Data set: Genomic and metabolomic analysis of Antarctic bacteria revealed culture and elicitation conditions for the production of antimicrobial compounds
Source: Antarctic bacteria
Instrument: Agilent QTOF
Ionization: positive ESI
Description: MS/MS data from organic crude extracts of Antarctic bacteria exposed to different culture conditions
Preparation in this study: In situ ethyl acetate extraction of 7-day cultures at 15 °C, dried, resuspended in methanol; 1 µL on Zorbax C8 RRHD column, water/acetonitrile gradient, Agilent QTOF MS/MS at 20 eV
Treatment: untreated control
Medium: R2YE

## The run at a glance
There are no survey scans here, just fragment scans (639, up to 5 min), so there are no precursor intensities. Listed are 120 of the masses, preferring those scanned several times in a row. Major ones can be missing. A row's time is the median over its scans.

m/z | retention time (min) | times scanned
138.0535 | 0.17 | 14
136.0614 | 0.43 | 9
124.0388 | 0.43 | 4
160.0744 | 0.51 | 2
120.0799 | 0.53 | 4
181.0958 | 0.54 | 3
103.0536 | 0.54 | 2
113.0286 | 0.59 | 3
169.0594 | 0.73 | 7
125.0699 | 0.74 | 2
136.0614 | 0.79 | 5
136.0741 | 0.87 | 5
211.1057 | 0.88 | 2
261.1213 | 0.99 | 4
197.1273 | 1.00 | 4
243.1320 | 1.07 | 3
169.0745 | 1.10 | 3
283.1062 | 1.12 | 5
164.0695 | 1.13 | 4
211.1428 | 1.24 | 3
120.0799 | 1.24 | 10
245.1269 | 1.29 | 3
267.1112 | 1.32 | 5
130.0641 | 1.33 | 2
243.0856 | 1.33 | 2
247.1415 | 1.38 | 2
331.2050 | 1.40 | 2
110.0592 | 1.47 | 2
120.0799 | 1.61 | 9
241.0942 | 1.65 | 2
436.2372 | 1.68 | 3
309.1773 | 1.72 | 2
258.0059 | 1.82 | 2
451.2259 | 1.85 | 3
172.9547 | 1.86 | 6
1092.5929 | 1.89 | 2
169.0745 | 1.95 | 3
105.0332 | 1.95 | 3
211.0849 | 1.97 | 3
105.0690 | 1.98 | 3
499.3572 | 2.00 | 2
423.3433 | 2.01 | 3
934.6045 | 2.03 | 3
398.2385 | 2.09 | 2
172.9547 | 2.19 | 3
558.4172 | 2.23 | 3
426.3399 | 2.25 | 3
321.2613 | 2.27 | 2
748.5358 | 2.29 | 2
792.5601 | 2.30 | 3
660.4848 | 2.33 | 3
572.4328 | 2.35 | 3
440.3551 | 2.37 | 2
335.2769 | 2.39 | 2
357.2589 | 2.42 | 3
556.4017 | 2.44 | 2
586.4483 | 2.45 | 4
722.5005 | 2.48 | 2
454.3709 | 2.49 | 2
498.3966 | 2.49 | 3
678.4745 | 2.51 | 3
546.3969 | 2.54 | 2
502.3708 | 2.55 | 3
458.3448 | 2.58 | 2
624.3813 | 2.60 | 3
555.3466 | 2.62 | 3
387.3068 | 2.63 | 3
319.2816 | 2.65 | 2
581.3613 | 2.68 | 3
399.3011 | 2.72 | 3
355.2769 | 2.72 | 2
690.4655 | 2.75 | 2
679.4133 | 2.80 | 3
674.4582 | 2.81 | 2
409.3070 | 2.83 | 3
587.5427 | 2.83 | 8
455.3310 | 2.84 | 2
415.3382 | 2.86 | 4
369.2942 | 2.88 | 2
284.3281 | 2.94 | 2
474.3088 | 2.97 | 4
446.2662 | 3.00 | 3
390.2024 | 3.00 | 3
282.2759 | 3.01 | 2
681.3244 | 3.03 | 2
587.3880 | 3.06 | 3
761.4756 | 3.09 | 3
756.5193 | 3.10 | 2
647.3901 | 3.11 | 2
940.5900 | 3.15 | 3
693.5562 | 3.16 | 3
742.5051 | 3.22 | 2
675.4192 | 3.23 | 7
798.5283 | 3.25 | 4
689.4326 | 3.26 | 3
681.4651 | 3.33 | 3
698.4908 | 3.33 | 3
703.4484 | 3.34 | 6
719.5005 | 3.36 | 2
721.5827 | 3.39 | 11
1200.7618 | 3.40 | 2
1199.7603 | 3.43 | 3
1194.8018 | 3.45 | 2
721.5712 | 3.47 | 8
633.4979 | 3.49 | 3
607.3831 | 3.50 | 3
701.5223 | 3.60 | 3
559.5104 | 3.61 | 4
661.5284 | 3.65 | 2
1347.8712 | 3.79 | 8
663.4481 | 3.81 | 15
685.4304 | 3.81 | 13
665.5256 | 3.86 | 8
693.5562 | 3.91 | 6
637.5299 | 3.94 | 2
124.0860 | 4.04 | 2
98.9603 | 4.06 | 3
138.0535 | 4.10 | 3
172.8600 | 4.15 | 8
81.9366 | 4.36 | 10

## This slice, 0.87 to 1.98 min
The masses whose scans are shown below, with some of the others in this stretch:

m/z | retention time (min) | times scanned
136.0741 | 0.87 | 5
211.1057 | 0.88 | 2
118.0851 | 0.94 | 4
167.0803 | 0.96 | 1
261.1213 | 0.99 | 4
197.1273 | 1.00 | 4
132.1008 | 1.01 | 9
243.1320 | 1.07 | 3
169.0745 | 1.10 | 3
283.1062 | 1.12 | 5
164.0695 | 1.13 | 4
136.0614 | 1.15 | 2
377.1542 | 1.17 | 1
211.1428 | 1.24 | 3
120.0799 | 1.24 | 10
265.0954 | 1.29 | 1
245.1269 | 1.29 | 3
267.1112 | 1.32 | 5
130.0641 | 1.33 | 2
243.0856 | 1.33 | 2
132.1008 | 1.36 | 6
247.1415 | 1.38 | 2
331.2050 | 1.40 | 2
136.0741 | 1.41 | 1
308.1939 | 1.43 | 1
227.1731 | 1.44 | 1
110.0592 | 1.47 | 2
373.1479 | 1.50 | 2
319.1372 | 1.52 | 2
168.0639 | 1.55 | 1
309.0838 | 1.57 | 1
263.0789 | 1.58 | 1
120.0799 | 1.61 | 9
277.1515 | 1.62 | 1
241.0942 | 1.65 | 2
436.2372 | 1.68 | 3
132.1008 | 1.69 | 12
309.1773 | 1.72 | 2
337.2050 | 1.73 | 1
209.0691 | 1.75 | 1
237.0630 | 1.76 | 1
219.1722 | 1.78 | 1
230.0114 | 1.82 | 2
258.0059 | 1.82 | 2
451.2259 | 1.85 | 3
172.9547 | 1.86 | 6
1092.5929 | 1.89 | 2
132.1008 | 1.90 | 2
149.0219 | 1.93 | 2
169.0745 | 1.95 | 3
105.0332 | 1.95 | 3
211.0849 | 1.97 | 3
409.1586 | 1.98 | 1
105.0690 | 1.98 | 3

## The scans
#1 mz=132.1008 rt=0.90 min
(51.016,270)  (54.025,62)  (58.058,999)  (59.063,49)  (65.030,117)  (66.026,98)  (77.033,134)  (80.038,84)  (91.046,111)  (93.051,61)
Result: Tentative composition C6H14NO2+. A better scan would help confirm this. Much of the strong signal is not assigned to this ion.

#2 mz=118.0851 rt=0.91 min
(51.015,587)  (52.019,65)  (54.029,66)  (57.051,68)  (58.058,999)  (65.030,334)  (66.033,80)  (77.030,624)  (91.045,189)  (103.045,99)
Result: Tentative composition C5H12NO2+. A better scan would help confirm this. Much of the strong signal is not assigned to this ion.

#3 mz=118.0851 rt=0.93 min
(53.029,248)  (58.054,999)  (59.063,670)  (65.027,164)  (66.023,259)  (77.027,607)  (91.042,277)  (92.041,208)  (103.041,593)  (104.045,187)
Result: Tentative composition C5H12NO2+. A better scan would help confirm this. Much of the strong signal is not assigned to this ion.

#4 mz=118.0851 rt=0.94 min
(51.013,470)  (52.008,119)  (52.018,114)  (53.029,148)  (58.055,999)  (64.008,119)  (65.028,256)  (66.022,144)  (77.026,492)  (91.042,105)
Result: Tentative composition C5H12NO2+. A better scan would help confirm this. Much of the strong signal is not assigned to this ion.

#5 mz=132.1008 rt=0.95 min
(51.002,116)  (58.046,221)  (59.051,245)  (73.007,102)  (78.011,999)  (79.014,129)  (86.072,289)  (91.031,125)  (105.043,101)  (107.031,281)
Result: Tentative composition C6H14NO2+.

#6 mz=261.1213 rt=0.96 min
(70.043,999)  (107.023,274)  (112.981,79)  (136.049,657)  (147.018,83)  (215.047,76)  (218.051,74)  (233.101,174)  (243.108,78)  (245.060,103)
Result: Ion formula C14H17N2O3+; adduct and structure open. A better scan would help confirm this.

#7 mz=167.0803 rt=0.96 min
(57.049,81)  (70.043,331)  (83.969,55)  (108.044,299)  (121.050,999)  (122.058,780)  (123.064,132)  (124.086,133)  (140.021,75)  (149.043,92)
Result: Tentative composition C8H11N2O2+. Much of the strong signal is not assigned to this ion.

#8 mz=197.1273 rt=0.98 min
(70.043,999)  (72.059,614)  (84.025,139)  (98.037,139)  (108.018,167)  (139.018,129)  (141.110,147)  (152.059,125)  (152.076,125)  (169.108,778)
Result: Ion formula C10H17N2O2+; adduct and structure open. Confidence 1.00.

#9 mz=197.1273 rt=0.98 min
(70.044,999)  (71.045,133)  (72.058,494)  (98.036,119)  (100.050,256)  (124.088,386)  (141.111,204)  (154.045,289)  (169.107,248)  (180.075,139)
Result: Ion formula C10H17N2O2+; adduct and structure open. A better scan would help confirm this. Much of the strong signal is not assigned to this ion.

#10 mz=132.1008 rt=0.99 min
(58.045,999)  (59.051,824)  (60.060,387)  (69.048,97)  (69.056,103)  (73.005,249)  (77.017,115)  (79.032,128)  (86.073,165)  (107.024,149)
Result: Tentative composition C6H14NO2+. A better scan would help confirm this. Much of the strong signal is not assigned to this ion.

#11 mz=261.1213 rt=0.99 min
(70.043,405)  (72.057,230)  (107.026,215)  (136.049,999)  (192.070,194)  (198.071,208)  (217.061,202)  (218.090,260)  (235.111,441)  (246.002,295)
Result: Ion formula C14H17N2O3+; adduct and structure open. A better scan would help confirm this. Much of the strong signal is not assigned to this ion.

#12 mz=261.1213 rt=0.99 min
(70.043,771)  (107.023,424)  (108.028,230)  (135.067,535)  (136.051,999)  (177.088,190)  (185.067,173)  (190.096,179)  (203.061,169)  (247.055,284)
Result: Ion formula C14H17N2O3+; adduct and structure open. A better scan would help confirm this. Much of the strong signal is not assigned to this ion.

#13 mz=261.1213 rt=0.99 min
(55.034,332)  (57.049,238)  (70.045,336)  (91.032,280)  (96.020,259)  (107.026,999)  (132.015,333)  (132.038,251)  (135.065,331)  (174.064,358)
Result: Ion formula C14H17N2O3+; adduct and structure open. A better scan would help confirm this. Much of the strong signal is not assigned to this ion.

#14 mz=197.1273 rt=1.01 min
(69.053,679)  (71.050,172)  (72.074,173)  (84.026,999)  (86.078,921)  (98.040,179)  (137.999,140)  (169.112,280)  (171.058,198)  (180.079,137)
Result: Ion formula C10H17N2O2+; adduct and structure open. A better scan would help confirm this.

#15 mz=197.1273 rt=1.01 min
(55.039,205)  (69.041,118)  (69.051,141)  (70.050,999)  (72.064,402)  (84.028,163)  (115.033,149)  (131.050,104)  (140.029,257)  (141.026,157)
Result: Ion formula C10H17N2O2+; adduct and structure open. A better scan would help confirm this. Much of the strong signal is not assigned to this ion.

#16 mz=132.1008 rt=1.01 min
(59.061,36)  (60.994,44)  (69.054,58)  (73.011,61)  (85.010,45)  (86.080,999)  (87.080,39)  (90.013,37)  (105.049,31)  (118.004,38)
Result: Tentative composition C6H14NO2+. A better scan would help confirm this.

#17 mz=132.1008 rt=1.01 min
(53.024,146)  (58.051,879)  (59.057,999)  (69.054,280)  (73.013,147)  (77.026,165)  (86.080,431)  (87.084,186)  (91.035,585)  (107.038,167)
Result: Tentative composition C6H14NO2+. A better scan would help confirm this. Much of the strong signal is not assigned to this ion.

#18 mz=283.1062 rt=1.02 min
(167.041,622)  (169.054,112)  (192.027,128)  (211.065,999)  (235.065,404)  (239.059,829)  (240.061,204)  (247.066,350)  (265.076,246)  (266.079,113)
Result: Ion formula C16H15N2O3+; adduct and structure open. A better scan would help confirm this.

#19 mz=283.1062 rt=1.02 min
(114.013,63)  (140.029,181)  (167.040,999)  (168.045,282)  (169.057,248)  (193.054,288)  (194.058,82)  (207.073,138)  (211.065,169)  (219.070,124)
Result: Ion formula C16H15N2O3+; adduct and structure open. A better scan would help confirm this. Much of the strong signal is not assigned to this ion.

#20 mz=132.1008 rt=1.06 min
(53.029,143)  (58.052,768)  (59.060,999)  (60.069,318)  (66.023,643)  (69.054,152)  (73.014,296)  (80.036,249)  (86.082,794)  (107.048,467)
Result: Tentative composition C6H14NO2+. A better scan would help confirm this. Much of the strong signal is not assigned to this ion.

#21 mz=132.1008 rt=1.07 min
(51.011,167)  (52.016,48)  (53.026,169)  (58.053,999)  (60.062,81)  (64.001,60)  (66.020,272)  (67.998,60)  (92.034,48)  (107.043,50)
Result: Tentative composition C6H14NO2+. Much of the strong signal is not assigned to this ion.

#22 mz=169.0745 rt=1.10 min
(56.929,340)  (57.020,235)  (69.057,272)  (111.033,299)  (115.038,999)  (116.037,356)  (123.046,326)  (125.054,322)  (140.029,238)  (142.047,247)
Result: Ion formula C11H9N2+; adduct and structure open. A better scan would help confirm this.

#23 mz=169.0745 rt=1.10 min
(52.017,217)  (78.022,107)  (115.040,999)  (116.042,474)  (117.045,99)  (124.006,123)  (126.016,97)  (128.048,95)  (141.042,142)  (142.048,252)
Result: Likely formula C11H8N2 ([M+H]+, ion C11H9N2+). Confidence 0.92.
Possible structures for C11H8N2 [M+H]+ (probability): Norharman, c1ccc2c(c1)[nH]c1cnccc12: 36% | 5-Carboline, c1ccc2c(c1)[nH]c1ccncc12: 5% | Carboline, c1ccc2c(c1)[nH]c1ncccc12: 4% | N#CC1C2=CC=NC2=CC2=CCC21: 3% | other: 52%
Peak assignments: 52.017 C3H2N+ | 128.048 C9H6N+

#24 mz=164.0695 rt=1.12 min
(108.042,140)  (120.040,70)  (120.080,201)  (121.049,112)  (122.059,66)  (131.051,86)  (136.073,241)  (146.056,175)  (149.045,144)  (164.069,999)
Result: Likely formula C9H9NO2 ([M+H]+, ion C9H10NO2+).

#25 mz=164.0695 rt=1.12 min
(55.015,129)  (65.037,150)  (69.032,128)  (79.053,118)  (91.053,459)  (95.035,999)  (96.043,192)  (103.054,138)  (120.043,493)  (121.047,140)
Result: Likely formula C9H9NO2 ([M+H]+, ion C9H10NO2+). Confidence 0.75.
Peak assignments: 65.037 C5H5+ | 69.032 C4H5O+ | 79.053 C6H7+ | 91.053 C7H7+ | 96.043 C5H6NO+ | 103.054 C8H7+ | 120.043 C7H6NO+

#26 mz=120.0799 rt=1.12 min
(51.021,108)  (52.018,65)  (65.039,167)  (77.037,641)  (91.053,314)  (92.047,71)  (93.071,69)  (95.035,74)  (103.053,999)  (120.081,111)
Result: Ion formula C8H10N+; adduct and structure open. Confidence 1.00.
Peak assignments: 52.018 C3H2N+ | 65.039 C5H5+ | 77.037 C6H5+ | 91.053 C7H7+ | 103.053 C8H7+ | 120.081 C8H10N+ (precursor)

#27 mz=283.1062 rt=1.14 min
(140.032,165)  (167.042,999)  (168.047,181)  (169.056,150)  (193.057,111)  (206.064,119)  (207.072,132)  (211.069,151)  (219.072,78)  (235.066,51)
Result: Ion formula C16H15N2O3+; adduct and structure open. A better scan would help confirm this. Much of the strong signal is not assigned to this ion.

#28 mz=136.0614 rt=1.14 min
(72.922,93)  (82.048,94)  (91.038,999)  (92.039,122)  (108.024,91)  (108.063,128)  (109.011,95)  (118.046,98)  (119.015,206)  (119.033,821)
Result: Tentative composition C5H6N5+.

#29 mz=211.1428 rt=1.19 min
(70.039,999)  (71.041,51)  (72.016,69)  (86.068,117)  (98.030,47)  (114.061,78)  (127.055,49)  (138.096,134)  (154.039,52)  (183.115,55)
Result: Tentative composition C11H19N2O2+. Much of the strong signal is not assigned to this ion.

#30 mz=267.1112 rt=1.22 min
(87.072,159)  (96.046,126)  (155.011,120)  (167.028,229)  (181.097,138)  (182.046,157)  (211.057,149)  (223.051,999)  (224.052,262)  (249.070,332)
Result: Tentative composition C16H15N2O2+. A better scan would help confirm this.

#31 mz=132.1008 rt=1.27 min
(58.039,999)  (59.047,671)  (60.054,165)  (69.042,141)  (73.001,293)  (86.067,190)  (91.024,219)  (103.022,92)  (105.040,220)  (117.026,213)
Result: Ion formula C6H14NO2+; adduct and structure open. Much of the strong signal is not assigned to this ion.

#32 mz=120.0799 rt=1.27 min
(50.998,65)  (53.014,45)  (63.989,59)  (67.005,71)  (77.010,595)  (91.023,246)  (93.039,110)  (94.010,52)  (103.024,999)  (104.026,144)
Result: Tentative composition C8H10N+. Much of the strong signal is not assigned to this ion.

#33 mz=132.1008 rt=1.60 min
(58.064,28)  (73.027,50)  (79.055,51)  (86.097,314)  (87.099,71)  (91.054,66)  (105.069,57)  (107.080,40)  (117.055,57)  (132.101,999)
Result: Likely formula C6H13NO2 ([M+H]+, ion C6H14NO2+). Confidence 0.90. Likely class: Carboxylic acids and derivatives.
Possible structures for C6H13NO2 [M+H]+ (probability): Leucine, CC(C)CC(N)C(=O)O: 13% | Isoleucine, CCC(C)C(N)C(=O)O: 5% | other: 82%
Peak assignments: 58.064 C3H8N+ | 73.027 C3H5O2+ | 79.055 C6H7+ | 86.097 C5H12N+ | 132.101 C6H14NO2+ (precursor)

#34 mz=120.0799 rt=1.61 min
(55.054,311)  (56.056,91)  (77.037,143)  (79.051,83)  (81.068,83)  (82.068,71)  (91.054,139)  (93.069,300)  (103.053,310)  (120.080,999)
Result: Ion formula C8H10N+; adduct and structure open. Confidence 0.95.
Peak assignments: 55.054 C4H7+ | 77.037 C6H5+ | 81.068 C6H9+ | 91.054 C7H7+ | 93.069 C7H9+ | 103.053 C8H7+ | 120.080 C8H10N+ (precursor)

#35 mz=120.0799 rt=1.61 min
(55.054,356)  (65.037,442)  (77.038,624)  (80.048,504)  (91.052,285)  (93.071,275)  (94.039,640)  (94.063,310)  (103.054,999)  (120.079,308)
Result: Ion formula C8H10N+; adduct and structure open. Confidence 1.00.
Peak assignments: 55.054 C4H7+ | 65.037 C5H5+ | 77.038 C6H5+ | 80.048 C5H6N+ | 93.071 C7H9+ | 103.054 C8H7+

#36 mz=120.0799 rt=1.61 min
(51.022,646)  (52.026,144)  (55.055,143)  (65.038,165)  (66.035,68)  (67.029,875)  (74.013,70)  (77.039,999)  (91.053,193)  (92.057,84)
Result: Ion formula C8H10N+; adduct and structure open. Confidence 0.92.
Peak assignments: 51.022 C4H3+ | 55.055 C4H7+ | 65.038 C5H5+ | 66.035 C4H4N+ | 77.039 C6H5+ | 91.053 C7H7+

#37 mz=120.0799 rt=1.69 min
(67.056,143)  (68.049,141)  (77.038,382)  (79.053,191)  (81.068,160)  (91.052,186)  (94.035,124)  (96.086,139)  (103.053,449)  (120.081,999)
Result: Ion formula C8H10N+; adduct and structure open. Confidence 0.98.
Peak assignments: 67.056 C5H7+ | 68.049 C4H6N+ | 77.038 C6H5+ | 79.053 C6H7+ | 103.053 C8H7+ | 120.081 C8H10N+ (precursor)

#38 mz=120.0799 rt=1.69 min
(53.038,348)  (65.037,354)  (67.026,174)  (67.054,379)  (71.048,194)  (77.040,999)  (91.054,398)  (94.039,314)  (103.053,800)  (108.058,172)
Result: Ion formula C8H10N+; adduct and structure open. Confidence 0.99.
Peak assignments: 53.038 C4H5+ | 65.037 C5H5+ | 67.054 C5H7+ | 77.040 C6H5+ | 91.054 C7H7+ | 103.053 C8H7+

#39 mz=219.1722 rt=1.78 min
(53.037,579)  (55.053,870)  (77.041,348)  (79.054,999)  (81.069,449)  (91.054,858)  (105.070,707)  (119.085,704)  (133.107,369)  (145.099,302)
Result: Ion formula C15H23O+; adduct and structure open. Confidence 0.98.
Peak assignments: 53.037 C4H5+ | 55.053 C4H7+ | 79.054 C6H7+ | 81.069 C6H9+ | 91.054 C7H7+ | 105.070 C8H9+ | 119.085 C9H11+ | 145.099 C11H13+

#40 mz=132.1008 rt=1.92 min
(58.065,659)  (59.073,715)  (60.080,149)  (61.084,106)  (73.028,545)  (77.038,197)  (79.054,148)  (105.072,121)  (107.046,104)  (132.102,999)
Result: Ion formula C6H14NO2+; adduct and structure open. Confidence 1.00.
Possible structures (probability): (2-hydroxy-3-oxopropyl)-trimethylazanium, C[N+](C)(C)CC(O)C=O as [M]+: 18% | Beta-alanine betaine, C[N+](C)(C)CCC(=O)[O-] as [M+H]+: 14% | other: 68%
Peak assignments: 58.065 C3H8N+ | 60.080 C3H10N+ | 73.028 C3H5O2+ | 79.054 C6H7+ | 132.102 C6H14NO2+ (precursor)

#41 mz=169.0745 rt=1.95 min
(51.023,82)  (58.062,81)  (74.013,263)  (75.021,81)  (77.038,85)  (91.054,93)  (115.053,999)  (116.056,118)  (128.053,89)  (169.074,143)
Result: Ion formula C11H9N2+; adduct and structure open. Confidence 1.00. Likely class: Indoles and derivatives.
Peak assignments: 51.023 C4H3+ | 77.038 C6H5+ | 91.054 C7H7+ | 115.053 C9H7+ | 169.074 C11H9N2+ (precursor)

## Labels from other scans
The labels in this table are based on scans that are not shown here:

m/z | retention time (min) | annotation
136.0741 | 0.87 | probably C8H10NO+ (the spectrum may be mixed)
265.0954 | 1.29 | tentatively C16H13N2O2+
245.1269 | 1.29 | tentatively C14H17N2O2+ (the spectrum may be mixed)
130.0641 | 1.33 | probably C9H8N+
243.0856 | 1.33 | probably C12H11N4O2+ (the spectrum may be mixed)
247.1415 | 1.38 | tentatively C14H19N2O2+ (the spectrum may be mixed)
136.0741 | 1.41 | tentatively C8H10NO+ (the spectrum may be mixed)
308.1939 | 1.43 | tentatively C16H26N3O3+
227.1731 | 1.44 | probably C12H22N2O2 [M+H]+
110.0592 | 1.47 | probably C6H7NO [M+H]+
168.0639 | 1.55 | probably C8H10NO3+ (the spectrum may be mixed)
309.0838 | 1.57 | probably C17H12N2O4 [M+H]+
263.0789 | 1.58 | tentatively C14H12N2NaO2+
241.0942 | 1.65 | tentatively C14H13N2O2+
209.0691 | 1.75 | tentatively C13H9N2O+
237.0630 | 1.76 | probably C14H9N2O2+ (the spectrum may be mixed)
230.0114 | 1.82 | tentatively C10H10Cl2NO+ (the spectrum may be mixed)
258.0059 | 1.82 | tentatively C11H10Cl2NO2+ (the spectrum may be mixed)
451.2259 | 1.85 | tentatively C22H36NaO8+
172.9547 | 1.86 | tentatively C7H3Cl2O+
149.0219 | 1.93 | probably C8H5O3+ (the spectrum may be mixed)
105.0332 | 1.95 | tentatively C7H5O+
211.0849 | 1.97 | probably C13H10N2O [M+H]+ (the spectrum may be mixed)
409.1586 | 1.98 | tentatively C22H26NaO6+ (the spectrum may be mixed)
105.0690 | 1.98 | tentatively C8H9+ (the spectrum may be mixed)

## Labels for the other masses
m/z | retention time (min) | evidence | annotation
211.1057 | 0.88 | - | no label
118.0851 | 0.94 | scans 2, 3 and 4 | tentatively C5H12NO2+ (the spectrum may be mixed)
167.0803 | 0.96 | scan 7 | tentatively C8H11N2O2+ (the spectrum may be mixed)
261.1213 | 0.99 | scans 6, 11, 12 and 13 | probably C14H17N2O3+
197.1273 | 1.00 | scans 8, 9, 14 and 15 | C10H17N2O2+
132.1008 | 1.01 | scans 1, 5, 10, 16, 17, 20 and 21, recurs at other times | tentatively C6H14NO2+ (the spectrum may be mixed) (perhaps background, or a peak's tail)
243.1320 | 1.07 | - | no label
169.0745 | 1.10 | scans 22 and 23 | probably C11H8N2 [M+H]+
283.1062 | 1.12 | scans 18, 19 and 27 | probably C16H15N2O3+
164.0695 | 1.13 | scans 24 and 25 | probably C9H9NO2 [M+H]+
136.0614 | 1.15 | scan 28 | tentatively C5H6N5+
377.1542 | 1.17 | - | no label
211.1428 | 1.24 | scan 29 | tentatively C11H19N2O2+ (the spectrum may be mixed)
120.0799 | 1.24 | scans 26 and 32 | C8H10N+
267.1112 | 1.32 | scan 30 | tentatively C16H15N2O2+
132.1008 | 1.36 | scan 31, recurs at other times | probably C6H14NO2+ (the spectrum may be mixed) (perhaps background, or a peak's tail)
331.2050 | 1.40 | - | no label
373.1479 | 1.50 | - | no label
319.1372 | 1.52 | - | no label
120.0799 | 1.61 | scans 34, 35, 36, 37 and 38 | C8H10N+
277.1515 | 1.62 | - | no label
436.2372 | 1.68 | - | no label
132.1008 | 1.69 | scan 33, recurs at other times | probably C6H13NO2 [M+H]+ (perhaps background, or a peak's tail)
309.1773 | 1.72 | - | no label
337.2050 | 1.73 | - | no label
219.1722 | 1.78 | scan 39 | C15H23O+
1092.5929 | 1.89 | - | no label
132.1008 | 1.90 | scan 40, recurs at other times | C6H14NO2+ (perhaps background, or a peak's tail)
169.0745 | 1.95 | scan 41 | C11H9N2+